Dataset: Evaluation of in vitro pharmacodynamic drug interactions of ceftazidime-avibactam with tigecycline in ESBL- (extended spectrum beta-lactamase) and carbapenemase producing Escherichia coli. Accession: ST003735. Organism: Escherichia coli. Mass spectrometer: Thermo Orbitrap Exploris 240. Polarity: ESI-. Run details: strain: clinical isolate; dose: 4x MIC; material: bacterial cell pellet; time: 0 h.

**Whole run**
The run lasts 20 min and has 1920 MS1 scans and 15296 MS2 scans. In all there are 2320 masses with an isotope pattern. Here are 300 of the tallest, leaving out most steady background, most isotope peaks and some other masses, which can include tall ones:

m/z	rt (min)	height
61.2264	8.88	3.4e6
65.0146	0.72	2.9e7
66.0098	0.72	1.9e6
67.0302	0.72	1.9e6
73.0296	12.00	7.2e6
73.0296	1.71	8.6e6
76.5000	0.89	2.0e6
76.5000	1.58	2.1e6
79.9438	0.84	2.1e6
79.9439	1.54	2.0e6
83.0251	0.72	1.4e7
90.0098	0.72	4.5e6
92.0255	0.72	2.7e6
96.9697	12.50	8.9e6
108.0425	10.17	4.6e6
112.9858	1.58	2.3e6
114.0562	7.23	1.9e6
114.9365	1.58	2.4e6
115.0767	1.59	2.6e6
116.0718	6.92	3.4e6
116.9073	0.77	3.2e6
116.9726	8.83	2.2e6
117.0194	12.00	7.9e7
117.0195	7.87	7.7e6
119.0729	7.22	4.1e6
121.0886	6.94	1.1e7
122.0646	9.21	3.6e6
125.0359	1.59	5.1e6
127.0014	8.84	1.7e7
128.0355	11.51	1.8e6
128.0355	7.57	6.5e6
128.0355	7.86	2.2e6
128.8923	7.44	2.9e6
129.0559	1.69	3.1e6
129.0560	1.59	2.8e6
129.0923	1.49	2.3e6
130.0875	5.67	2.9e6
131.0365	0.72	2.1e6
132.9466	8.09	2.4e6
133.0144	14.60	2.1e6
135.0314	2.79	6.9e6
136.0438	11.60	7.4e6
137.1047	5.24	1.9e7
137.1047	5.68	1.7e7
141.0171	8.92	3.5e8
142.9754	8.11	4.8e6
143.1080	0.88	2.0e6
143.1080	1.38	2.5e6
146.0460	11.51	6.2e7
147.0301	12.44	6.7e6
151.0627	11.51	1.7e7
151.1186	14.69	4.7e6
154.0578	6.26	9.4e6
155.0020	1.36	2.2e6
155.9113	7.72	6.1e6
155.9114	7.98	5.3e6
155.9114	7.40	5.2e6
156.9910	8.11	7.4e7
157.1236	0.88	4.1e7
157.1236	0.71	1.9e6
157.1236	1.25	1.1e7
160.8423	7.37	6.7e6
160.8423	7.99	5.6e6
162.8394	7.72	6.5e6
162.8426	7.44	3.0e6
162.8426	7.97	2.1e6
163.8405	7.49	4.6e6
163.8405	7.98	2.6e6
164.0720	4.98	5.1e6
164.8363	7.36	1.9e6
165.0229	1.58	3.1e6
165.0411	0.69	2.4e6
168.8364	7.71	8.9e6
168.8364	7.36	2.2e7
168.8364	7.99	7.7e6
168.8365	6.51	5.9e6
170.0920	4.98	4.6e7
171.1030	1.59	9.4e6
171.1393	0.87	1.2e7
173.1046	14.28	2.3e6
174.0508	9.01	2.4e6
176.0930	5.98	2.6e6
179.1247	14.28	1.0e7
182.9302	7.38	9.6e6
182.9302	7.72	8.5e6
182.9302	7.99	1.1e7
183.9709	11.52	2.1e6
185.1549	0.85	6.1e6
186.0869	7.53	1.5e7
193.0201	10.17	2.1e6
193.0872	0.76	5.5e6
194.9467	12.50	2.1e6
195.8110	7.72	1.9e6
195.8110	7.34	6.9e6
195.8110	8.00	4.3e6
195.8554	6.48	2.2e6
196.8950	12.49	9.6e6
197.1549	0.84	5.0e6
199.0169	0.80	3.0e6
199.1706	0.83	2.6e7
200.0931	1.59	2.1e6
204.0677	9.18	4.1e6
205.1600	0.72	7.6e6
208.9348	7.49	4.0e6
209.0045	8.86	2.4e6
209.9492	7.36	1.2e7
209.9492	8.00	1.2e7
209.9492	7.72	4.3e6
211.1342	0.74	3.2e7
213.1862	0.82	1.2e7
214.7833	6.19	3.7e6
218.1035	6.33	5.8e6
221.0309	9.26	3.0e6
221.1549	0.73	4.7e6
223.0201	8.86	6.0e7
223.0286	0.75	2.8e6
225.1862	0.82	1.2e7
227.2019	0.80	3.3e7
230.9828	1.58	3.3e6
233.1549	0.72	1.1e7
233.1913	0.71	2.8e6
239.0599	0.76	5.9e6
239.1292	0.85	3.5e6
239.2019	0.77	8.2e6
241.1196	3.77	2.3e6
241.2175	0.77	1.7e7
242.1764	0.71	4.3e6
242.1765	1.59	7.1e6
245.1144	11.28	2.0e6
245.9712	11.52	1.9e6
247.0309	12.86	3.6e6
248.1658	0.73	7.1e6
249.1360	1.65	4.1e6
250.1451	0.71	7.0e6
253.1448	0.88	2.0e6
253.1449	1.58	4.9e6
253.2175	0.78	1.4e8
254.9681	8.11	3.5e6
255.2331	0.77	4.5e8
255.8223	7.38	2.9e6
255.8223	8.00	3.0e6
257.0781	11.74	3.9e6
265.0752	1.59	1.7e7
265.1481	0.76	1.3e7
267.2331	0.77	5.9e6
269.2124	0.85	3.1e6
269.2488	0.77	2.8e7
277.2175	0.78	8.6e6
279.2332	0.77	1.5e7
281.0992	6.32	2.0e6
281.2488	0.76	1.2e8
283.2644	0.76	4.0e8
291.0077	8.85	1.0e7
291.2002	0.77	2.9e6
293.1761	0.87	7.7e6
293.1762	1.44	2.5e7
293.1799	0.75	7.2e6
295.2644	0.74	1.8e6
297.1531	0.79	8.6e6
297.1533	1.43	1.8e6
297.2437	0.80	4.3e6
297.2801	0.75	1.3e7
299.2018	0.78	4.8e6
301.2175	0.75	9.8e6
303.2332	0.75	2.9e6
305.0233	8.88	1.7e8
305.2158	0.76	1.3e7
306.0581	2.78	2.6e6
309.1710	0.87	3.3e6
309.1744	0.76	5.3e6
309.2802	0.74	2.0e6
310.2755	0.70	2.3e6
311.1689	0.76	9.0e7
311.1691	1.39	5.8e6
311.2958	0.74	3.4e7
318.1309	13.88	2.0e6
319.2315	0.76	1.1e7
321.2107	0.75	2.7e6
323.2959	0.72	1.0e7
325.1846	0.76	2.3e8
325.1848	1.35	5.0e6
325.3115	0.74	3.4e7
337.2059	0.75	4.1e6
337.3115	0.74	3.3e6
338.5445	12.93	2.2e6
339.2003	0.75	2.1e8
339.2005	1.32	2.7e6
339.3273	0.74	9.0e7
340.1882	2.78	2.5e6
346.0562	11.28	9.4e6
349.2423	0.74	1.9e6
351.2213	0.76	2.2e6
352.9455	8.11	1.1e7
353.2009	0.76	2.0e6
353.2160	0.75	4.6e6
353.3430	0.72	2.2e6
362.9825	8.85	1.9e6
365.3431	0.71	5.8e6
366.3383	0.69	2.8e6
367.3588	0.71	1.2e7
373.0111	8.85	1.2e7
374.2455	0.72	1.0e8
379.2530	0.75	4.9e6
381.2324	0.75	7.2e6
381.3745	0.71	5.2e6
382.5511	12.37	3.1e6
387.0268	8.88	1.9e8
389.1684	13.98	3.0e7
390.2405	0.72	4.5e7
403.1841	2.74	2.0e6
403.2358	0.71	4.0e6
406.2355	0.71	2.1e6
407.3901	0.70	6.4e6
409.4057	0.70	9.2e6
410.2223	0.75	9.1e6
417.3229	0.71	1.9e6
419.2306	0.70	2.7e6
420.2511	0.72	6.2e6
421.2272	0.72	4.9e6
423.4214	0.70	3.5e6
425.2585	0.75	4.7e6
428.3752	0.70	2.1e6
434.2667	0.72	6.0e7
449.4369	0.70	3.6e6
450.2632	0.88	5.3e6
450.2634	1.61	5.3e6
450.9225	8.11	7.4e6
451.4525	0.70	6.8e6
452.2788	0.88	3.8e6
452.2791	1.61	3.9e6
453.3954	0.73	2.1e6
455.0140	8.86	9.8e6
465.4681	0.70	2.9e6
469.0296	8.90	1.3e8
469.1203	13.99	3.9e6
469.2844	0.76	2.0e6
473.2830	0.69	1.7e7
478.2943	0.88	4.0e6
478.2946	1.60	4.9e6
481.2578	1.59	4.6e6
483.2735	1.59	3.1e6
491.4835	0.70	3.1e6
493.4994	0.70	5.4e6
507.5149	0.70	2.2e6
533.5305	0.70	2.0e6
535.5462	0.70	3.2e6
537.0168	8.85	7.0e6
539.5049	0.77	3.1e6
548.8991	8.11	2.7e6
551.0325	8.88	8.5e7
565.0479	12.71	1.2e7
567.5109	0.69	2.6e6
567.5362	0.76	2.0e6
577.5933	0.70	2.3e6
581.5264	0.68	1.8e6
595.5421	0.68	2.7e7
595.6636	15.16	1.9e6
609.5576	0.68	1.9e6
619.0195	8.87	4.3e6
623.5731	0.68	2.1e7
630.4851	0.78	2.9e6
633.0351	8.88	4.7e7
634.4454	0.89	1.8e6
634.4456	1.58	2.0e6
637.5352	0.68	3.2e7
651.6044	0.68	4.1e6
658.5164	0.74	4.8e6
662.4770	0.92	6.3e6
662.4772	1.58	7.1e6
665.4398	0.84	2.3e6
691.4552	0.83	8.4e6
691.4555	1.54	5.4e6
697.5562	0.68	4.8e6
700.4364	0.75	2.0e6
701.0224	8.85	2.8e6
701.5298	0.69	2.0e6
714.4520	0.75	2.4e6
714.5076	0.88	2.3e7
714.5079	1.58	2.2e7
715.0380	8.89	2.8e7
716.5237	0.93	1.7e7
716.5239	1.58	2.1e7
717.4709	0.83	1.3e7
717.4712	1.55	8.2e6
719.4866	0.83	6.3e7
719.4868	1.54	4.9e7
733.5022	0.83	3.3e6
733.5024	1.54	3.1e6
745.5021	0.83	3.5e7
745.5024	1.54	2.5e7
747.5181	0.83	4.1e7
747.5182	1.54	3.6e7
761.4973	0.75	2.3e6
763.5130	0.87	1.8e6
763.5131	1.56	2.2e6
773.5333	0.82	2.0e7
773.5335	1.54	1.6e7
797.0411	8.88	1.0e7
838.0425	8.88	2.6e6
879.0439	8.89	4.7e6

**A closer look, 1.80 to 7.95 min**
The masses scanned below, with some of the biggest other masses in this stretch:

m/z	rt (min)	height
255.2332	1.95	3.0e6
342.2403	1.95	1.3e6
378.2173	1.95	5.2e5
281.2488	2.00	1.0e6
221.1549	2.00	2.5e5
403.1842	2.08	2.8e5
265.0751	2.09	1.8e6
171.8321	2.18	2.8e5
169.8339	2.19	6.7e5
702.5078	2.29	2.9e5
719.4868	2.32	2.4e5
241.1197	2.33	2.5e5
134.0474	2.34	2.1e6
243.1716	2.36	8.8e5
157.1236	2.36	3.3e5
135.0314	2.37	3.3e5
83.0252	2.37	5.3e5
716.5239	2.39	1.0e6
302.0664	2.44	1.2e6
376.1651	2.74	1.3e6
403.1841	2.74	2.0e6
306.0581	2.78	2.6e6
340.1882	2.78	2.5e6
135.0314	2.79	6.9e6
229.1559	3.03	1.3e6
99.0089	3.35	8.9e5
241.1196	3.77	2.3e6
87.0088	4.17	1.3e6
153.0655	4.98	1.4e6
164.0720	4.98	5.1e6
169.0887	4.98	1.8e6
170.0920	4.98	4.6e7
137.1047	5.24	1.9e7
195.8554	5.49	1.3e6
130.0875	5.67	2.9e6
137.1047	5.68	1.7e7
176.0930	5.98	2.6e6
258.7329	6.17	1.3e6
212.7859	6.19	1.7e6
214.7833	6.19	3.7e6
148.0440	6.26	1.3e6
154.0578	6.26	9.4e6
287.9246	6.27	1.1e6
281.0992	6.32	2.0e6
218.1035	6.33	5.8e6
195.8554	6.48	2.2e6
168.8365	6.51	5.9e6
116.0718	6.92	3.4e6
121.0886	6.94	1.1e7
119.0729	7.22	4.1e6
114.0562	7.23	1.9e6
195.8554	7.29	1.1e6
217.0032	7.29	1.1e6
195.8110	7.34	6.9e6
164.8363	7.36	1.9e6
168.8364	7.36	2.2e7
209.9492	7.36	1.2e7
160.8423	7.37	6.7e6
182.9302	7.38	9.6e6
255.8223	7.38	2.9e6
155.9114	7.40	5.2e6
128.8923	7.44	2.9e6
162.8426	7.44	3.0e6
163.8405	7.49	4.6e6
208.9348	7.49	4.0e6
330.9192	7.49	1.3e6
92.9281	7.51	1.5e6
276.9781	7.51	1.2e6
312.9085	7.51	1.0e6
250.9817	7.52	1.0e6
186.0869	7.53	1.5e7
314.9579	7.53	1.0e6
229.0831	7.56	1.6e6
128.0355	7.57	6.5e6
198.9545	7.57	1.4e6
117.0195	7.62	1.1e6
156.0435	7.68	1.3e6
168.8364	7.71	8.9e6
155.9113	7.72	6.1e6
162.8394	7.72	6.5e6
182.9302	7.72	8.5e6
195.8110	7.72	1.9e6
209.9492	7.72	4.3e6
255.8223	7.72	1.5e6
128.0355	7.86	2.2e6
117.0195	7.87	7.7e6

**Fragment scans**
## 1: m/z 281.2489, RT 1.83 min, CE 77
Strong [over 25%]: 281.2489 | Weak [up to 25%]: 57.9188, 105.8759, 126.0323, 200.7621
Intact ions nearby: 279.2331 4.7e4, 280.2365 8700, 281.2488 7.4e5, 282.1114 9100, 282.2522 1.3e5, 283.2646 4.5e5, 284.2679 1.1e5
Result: The ion is C18H33O2-. May be an in-source fragment.

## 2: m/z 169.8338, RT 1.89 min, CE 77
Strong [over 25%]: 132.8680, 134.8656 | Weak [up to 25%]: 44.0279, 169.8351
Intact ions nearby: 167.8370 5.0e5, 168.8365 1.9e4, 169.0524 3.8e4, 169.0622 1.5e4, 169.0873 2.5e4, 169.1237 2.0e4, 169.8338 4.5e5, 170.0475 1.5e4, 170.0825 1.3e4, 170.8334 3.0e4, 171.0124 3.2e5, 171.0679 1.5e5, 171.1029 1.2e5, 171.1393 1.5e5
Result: Likely inorganic or metal-containing ion. This scan alone may not settle the call. (p = 0.78)

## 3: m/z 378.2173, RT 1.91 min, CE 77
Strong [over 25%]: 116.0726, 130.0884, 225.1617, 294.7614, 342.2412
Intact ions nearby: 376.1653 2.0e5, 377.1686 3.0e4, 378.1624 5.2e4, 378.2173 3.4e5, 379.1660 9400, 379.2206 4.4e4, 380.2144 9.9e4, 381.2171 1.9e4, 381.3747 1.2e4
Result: Ion C17H33ClN3O4-, likely [M+Cl]- of C17H33N3O4; structure open. This scan alone may not settle the call. (p = 0.89).
Peaks:
m/z 342.2412 C17H32N3O4- (HCl lost)
m/z 225.1617 C12H21N2O2- (C5H12ClNO2 lost)
m/z 130.0884 C6H12NO2-
m/z 116.0726 C5H10NO2-

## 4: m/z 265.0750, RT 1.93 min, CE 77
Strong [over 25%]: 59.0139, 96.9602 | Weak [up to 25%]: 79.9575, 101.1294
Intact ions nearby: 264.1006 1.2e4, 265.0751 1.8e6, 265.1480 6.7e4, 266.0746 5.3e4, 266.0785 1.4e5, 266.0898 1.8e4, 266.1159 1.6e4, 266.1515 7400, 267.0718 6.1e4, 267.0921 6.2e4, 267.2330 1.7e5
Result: Ion C10H17O6S-, likely [M-H]- of C10H18O6S; structure open. This scan alone may not settle the call. (p = 0.71).
Peaks:
m/z 96.9602 HO4S- (C10H16O2 lost)
m/z 59.0139 C2H3O2-

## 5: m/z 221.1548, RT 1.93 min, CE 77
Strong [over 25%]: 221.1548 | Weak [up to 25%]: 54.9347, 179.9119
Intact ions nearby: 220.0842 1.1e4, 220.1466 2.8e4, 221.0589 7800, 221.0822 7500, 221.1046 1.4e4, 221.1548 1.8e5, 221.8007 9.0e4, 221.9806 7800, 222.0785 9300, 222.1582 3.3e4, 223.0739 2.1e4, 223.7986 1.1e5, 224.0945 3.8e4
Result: Ion formula probably C14H21O2-. This scan alone may not settle the call.

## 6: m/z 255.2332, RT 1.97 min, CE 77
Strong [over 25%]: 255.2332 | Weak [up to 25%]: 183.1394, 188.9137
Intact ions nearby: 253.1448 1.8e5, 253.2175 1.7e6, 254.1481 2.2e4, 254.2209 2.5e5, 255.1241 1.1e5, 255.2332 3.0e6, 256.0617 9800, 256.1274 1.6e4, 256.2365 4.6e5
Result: The ion is C16H31O2-. This scan alone may not settle the call. (p = 0.90).
Peaks:
m/z 255.2332 precursor
m/z 183.1394 C11H19O2- (C5H12 lost)

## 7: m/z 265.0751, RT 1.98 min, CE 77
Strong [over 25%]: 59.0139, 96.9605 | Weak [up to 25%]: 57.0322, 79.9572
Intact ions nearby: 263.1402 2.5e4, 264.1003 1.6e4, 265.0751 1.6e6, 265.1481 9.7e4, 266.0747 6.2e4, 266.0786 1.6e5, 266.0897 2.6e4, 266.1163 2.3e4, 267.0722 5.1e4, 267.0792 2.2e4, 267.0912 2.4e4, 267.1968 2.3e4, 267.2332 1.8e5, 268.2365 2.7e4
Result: Ion C10H17O6S-, likely [M-H]- of C10H18O6S; structure open. This scan alone may not settle the call. (p = 0.74).
Peaks:
m/z 96.9605 HO4S- (C10H16O2 lost)
m/z 59.0139 C2H3O2-

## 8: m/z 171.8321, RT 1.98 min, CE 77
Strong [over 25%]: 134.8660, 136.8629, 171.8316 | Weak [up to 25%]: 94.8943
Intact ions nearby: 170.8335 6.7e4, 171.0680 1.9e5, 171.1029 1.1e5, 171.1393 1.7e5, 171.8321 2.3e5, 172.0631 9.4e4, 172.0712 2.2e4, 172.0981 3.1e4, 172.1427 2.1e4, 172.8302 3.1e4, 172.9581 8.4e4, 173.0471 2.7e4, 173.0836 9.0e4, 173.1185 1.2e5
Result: Likely inorganic or metal-containing ion. This scan alone may not settle the call. (p = 0.78)

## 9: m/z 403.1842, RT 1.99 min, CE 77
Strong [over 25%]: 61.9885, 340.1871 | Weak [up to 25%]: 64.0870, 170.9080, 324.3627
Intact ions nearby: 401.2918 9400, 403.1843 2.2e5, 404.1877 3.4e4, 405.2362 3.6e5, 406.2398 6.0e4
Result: Tentative formulas, best first: C16H27N4O8-, score 0.11.

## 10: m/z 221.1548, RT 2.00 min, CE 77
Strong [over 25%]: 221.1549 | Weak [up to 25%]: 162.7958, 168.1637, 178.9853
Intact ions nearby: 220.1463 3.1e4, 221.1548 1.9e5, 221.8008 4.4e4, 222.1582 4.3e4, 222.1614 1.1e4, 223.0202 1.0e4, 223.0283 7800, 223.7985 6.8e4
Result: Ion formula probably C14H21O2-. May be an in-source fragment.

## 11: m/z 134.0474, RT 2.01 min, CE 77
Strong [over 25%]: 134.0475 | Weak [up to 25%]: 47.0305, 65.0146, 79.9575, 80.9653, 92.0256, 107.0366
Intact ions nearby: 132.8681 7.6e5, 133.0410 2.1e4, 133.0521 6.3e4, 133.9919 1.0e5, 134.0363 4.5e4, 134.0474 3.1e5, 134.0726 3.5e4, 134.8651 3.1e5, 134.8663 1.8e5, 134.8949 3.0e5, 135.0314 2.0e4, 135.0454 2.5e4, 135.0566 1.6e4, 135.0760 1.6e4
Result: The ion is C5H4N5-. (p = 1.00).
Peaks:
m/z 134.0475 precursor
m/z 107.0366 C4H3N4- (HCN lost)
m/z 92.0256 C4H2N3- (CH2N2 lost)
m/z 65.0146 C3HN2- (C2H3N3 lost)

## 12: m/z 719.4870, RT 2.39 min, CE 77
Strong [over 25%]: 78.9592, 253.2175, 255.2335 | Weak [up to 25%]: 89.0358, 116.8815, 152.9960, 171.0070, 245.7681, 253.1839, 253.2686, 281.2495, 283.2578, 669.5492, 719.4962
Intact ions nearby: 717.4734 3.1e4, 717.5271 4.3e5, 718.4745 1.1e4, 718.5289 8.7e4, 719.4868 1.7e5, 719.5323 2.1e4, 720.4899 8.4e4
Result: Level 3: PG 16:0_16:1 | C38H73O10P | [M-H]-.
Peaks:
m/z 719.4962 precursor
m/z 281.2495 C18H33O2-
m/z 255.2335 C16H31O2-
m/z 253.2175 C16H29O2-
m/z 152.9960 C3H6O5P-
m/z 78.9592 O3P-

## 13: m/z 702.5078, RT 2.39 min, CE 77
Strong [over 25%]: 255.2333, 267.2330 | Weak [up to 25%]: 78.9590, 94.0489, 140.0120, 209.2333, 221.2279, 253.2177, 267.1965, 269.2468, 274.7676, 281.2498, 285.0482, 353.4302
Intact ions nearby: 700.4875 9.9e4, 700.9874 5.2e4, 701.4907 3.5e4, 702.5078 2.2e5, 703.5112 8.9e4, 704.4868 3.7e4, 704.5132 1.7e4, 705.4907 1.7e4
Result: Lipid: PE 16:0_17:1 (C38H74NO8P, [M-H]-).
Peaks:
m/z 281.2498 C18H33O2-
m/z 267.2330 C17H31O2-
m/z 267.1965 C16H27O3-
m/z 255.2333 C16H31O2-
m/z 253.2177 C16H29O2-
m/z 140.0120 C2H7NO4P-
m/z 78.9590 O3P-

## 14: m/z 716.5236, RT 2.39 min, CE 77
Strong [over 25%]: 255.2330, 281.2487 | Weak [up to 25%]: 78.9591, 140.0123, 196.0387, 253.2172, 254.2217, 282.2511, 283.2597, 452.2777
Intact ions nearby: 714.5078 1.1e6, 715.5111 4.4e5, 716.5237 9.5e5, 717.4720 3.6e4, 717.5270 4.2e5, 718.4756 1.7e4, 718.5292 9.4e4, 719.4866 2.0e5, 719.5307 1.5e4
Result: phosphatidylethanolamine; PE 16:0_18:1; C39H76NO8P; [M-H]-.
Peaks:
m/z 281.2487 C18H33O2-
m/z 255.2330 C16H31O2-
m/z 253.2172 C16H29O2-
m/z 196.0387 C5H11NO5P-
m/z 140.0123 C2H7NO4P-
m/z 78.9591 O3P-

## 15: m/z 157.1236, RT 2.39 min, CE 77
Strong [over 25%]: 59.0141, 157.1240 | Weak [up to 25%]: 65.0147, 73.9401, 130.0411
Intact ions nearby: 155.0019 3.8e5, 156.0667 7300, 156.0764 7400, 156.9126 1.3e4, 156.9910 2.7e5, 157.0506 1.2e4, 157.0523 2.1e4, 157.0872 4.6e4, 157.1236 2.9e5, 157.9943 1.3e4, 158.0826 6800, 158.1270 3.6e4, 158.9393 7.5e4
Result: Ion C9H17O2-, likely [M-H]- of C9H18O2; structure open. (p = 0.98).
Possible structures for C9H18O2 [M-H]- (probability):
3,5,5-trimethyl-hexanoic acid, CC(CC(=O)O)CC(C)(C)C (0.10)
not listed (0.90)
Peaks:
m/z 157.1240 precursor
m/z 59.0141 C2H3O2- (C7H14 lost)

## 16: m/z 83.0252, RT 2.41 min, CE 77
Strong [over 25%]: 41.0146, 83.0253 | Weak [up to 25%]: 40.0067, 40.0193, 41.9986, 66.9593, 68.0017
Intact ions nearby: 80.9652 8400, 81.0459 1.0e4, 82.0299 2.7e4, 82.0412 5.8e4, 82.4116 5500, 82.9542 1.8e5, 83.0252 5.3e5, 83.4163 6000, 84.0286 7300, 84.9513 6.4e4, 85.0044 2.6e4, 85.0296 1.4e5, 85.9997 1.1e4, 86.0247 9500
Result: Ion C3H3N2O-, likely [M-H]- of C3H4N2O; structure open. (p = 0.98).
Possible structures for C3H4N2O [M-H]- (probability):
N-cyanoacetamide, CC(=O)NC#N (0.24)
not listed (0.76)
Peaks:
m/z 83.0253 precursor
m/z 68.0017 C2N2O-•
m/z 41.9986 CNO- (C2H3N lost)
m/z 40.0193 C2H2N- (HNCO lost)

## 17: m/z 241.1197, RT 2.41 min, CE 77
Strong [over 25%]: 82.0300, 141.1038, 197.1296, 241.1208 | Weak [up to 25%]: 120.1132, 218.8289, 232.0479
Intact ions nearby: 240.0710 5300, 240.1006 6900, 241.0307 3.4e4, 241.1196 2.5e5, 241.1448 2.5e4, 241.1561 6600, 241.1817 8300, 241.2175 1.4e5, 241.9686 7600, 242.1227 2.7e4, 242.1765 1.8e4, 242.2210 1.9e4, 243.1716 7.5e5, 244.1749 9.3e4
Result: Ion C11H17N2O4-, likely [M-H]- of C11H18N2O4; structure open. (p = 0.93).
Possible structures for C11H18N2O4 [M-H]- (probability):
Pyroglutamylleucine, CC(C)CC(NC(=O)C1CCC(=O)N1)C(=O)O (0.18)
PyroglutamylIsoleucine, CCC(C)C(NC(=O)C1CCC(=O)N1)C(=O)O (0.10)
not listed (0.72)
Peaks:
m/z 241.1208 precursor
m/z 197.1296 C10H17N2O2- (CO2 lost)
m/z 141.1038 C7H13N2O- (C4H4O3 lost)
m/z 82.0300 C4H4NO- (C7H13NO3 lost)

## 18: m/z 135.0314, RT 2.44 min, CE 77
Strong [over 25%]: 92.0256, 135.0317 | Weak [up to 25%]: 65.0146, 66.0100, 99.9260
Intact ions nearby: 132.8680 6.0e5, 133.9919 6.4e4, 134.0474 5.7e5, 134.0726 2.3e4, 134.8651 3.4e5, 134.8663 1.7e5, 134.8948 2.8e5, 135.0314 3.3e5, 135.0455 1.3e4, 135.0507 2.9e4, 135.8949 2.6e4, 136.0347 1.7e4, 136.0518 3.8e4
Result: The ion is C5H3N4O-. (p = 1.00). Likely class: Imidazopyrimidines.
Peaks:
m/z 135.0317 precursor
m/z 92.0256 C4H2N3- (HNCO lost)
m/z 65.0146 C3HN2- (C2H2N2O lost)

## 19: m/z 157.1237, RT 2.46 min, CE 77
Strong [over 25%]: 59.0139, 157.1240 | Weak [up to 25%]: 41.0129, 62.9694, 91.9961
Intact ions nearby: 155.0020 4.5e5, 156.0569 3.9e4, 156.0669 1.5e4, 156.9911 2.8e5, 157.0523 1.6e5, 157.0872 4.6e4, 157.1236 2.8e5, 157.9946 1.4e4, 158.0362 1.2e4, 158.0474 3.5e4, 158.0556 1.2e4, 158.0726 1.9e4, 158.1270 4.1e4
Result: Ion C9H17O2-, likely [M-H]- of C9H18O2; structure open. (p = 0.90).
Possible structures for C9H18O2 [M-H]- (probability):
Heptyl acetate, CCCCCCCOC(C)=O (0.28)
not listed (0.72)
Peaks:
m/z 157.1240 precursor
m/z 59.0139 C2H3O2- (C7H14 lost)

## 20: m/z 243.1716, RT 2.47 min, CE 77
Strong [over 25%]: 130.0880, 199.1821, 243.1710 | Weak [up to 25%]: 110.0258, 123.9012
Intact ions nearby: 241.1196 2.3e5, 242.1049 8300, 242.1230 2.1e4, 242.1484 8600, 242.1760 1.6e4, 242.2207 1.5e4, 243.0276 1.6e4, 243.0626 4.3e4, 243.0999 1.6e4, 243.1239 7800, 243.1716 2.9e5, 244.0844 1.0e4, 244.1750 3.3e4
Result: Ion C12H23N2O3-, likely [M-H]- of C12H24N2O3; structure open. (p = 0.99). Likely class: Carboxylic acids and derivatives.
Possible structures for C12H24N2O3 [M-H]- (probability):
H-Leu-Ile-OH, CCC(C)C(NC(=O)C(N)CC(C)C)C(=O)O (0.15)
Leucylleucine, CC(C)CC(N)C(=O)NC(CC(C)C)C(=O)O (0.08)
Isoleucylisoleucine, CCC(C)C(N)C(=O)NC(C(=O)O)C(C)CC (0.07)
H-Ile-Leu-OH, CCC(C)C(N)C(=O)NC(CC(C)C)C(=O)O (0.05)
not listed (0.65)
Peaks:
m/z 243.1710 precursor
m/z 199.1821 C11H23N2O- (CO2 lost)
m/z 130.0880 C6H12NO2- (C6H11NO lost)
m/z 110.0258 C5H4NO2-

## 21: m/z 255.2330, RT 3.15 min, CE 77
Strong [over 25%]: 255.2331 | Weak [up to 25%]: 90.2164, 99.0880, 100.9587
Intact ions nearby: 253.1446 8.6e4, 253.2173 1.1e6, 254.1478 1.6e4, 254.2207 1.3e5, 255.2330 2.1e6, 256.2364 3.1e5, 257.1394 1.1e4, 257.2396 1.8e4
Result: The ion is C16H31O2-. This scan alone may not settle the call.

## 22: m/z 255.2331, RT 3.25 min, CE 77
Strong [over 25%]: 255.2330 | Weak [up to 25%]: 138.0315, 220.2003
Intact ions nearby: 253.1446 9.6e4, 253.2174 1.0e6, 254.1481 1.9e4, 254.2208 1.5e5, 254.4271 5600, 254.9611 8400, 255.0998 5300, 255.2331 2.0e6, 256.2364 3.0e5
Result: The ion is C16H31O2-. This scan alone may not settle the call.

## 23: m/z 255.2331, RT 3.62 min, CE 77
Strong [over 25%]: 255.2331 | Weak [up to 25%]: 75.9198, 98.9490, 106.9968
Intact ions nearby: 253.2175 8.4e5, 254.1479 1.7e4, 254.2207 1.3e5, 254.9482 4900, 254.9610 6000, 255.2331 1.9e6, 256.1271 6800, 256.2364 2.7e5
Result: The ion is C16H31O2-. May be an in-source fragment.

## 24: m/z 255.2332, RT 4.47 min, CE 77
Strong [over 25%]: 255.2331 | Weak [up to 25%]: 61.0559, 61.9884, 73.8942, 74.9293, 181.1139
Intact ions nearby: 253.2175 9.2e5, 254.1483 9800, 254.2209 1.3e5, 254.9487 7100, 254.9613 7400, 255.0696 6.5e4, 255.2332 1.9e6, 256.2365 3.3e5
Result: The ion is C16H31O2-.

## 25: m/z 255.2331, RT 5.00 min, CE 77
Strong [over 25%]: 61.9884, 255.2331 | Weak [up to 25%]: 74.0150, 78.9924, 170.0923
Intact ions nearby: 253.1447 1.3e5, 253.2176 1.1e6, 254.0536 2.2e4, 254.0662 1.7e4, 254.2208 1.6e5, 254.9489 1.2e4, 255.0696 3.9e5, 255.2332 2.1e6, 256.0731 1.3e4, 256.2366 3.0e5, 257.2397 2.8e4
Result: Ion formula probably C16H31O2-.

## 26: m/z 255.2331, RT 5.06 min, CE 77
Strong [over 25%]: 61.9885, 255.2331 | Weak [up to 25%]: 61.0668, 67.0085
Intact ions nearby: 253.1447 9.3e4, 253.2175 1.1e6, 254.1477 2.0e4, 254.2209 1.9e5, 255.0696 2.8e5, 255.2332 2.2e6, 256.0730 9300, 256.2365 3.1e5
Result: The ion is C16H31O2-.

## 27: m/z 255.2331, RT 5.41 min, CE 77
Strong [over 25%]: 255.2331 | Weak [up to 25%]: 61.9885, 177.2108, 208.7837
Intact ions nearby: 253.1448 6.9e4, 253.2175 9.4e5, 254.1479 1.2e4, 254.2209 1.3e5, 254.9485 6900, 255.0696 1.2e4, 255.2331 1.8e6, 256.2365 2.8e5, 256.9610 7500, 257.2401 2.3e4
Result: The ion is C16H31O2-.

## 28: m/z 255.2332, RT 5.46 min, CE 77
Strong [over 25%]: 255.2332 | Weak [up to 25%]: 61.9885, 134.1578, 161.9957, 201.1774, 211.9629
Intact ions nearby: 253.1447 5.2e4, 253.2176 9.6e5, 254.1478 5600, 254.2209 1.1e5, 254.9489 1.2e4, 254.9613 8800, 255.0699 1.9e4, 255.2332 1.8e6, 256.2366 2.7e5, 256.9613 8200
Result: The ion is C16H31O2-.

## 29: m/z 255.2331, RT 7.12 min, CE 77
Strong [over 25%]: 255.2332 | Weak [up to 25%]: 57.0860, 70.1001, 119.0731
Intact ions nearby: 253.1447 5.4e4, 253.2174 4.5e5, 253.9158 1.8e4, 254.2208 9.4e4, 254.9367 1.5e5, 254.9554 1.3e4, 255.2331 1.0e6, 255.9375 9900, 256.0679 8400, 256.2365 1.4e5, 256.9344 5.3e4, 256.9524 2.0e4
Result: The ion is C16H31O2-.

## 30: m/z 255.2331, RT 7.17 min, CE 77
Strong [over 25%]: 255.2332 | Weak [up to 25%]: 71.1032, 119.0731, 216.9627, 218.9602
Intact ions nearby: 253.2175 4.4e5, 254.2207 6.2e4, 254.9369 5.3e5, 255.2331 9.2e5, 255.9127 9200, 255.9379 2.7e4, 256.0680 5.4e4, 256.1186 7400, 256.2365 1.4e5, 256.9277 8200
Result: Ion formula probably C16H31O2-.

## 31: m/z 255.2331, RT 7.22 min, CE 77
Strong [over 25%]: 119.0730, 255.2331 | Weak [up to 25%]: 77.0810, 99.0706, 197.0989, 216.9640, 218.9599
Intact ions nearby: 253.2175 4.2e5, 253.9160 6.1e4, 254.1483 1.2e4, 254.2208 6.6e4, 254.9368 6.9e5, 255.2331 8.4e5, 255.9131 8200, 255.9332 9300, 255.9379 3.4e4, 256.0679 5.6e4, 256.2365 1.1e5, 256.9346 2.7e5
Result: Ion formula probably C16H31O2-.

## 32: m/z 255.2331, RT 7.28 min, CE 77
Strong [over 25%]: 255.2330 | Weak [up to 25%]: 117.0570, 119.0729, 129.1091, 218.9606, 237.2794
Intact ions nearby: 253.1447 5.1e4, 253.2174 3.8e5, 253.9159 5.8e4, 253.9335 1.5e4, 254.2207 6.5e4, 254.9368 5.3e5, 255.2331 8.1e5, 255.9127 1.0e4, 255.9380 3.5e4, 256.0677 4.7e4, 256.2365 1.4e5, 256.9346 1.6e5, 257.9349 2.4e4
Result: Ion formula probably C16H31O2-.

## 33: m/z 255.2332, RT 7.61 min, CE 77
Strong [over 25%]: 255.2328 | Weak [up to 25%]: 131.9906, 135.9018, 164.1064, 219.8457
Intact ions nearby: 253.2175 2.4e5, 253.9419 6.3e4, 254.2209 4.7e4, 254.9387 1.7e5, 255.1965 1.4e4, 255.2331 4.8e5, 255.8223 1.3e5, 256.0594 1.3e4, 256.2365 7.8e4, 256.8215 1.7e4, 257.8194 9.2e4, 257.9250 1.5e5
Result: The ion is C16H31O2-.

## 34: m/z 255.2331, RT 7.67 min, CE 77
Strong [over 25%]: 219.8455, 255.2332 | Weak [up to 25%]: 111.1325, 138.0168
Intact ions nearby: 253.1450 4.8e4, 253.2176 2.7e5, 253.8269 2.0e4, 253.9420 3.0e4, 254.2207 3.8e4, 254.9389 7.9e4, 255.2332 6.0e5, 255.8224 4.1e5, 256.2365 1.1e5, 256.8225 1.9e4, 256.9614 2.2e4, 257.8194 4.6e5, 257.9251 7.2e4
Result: Ion formula probably C16H31O2-.

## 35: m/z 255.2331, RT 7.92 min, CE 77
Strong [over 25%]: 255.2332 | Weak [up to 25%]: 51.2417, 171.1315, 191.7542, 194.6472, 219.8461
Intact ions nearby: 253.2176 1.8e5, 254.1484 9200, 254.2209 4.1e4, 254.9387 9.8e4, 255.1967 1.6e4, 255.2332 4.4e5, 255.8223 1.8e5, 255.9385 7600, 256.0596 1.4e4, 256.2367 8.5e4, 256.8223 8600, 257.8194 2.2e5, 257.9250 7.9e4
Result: Ion formula probably C16H31O2-. This scan alone may not settle the call.

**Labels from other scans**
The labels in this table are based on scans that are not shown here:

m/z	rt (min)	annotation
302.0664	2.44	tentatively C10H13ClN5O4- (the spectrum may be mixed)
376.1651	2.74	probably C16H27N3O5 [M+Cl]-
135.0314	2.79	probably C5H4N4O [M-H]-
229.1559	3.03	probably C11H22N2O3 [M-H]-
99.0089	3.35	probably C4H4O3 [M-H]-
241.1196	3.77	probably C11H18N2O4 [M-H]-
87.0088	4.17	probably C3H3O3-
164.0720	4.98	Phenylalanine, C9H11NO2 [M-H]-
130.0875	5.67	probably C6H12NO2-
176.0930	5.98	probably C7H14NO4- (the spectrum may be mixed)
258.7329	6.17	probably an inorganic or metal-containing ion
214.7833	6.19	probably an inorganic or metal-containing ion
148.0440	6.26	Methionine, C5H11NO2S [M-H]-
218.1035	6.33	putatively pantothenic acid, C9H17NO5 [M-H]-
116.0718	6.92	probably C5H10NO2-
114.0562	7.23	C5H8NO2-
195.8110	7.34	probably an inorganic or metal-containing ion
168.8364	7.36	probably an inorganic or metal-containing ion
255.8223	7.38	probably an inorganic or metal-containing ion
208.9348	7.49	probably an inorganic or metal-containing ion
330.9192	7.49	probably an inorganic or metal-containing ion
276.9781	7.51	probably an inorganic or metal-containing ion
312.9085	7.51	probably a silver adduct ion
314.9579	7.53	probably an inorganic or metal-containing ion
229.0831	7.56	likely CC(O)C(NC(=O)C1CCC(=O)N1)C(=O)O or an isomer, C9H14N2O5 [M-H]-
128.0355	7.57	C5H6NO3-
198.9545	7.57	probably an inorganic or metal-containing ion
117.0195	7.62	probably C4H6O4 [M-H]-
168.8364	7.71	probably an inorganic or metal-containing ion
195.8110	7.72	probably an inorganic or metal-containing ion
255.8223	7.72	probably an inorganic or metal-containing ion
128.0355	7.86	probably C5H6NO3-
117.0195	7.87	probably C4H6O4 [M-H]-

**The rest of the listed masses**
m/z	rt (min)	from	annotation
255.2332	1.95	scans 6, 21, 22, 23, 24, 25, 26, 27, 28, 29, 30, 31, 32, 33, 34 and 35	probably C16H31O2-
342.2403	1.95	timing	probably [M-H]- of the molecule that gives 378.2173 (C17H33N3O4)
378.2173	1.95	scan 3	probably C17H33N3O4 [M+Cl]-
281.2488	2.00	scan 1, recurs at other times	probably C18H33O2- (perhaps background, or a peak's tail)
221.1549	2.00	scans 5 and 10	tentatively C14H21O2-
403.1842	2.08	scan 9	unlabelled
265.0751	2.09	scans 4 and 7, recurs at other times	probably C10H18O6S [M-H]- (perhaps background, or a peak's tail)
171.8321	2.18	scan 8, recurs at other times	probably an inorganic or metal-containing ion (perhaps background, or a peak's tail)
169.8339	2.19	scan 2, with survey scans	probably an isotope peak of 167.8369
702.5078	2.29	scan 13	PE 16:0_17:1, C38H74NO8P [M-H]-
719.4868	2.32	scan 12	PG 16:0_16:1 or its isomer BMP, C38H73O10P [M-H]-
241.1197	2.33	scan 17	probably C11H18N2O4 [M-H]-
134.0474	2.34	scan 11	C5H4N5-
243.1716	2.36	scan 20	probably C12H24N2O3 [M-H]-
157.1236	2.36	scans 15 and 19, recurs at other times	probably C9H18O2 [M-H]- (perhaps background, or a peak's tail)
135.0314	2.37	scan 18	C5H3N4O-
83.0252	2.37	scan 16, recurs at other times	probably C3H4N2O [M-H]- (perhaps background, or a peak's tail)
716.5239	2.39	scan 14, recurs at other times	PE 16:0_18:1, C39H76NO8P [M-H]- (perhaps background, or a peak's tail)
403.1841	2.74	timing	probably [M+NO3]- of the molecule that gives 376.1651 (C16H27N3O5)
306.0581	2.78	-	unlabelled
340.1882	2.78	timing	probably [M-H]- of the molecule that gives 376.1651 (C16H27N3O5)
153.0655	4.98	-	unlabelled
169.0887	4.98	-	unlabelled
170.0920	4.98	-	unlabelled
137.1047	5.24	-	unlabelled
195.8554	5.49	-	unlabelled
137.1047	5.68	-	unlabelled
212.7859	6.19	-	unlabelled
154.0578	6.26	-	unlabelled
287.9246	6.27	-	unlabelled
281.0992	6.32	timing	probably [M+NO3]- of the molecule that gives 218.1035 (putatively pantothenic acid)
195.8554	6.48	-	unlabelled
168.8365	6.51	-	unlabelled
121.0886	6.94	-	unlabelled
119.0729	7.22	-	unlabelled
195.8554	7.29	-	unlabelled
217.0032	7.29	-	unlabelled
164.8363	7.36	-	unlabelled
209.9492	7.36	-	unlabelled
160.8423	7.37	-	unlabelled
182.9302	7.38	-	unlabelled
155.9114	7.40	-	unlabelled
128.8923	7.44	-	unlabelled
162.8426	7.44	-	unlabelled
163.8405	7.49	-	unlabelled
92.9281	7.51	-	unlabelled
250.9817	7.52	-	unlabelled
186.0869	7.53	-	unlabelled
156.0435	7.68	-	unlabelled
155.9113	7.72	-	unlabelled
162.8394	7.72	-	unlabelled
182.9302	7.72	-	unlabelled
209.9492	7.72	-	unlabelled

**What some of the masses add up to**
- At 1.95 min, 2 masses probably come from one molecule, C17H33N3O4: 378.2173 [M+Cl]- and 342.2403 [M-H]-.
- At 2.74 min, 3 masses probably come from one molecule, C16H27N3O5: 376.1651 [M+Cl]-, 340.1882 [M-H]- and 403.1841 [M+NO3]-.
- At 6.33 min, 2 masses probably come from one molecule, putatively pantothenic acid (C9H17NO5): 218.1035 [M-H]- and 281.0992 [M+NO3]-.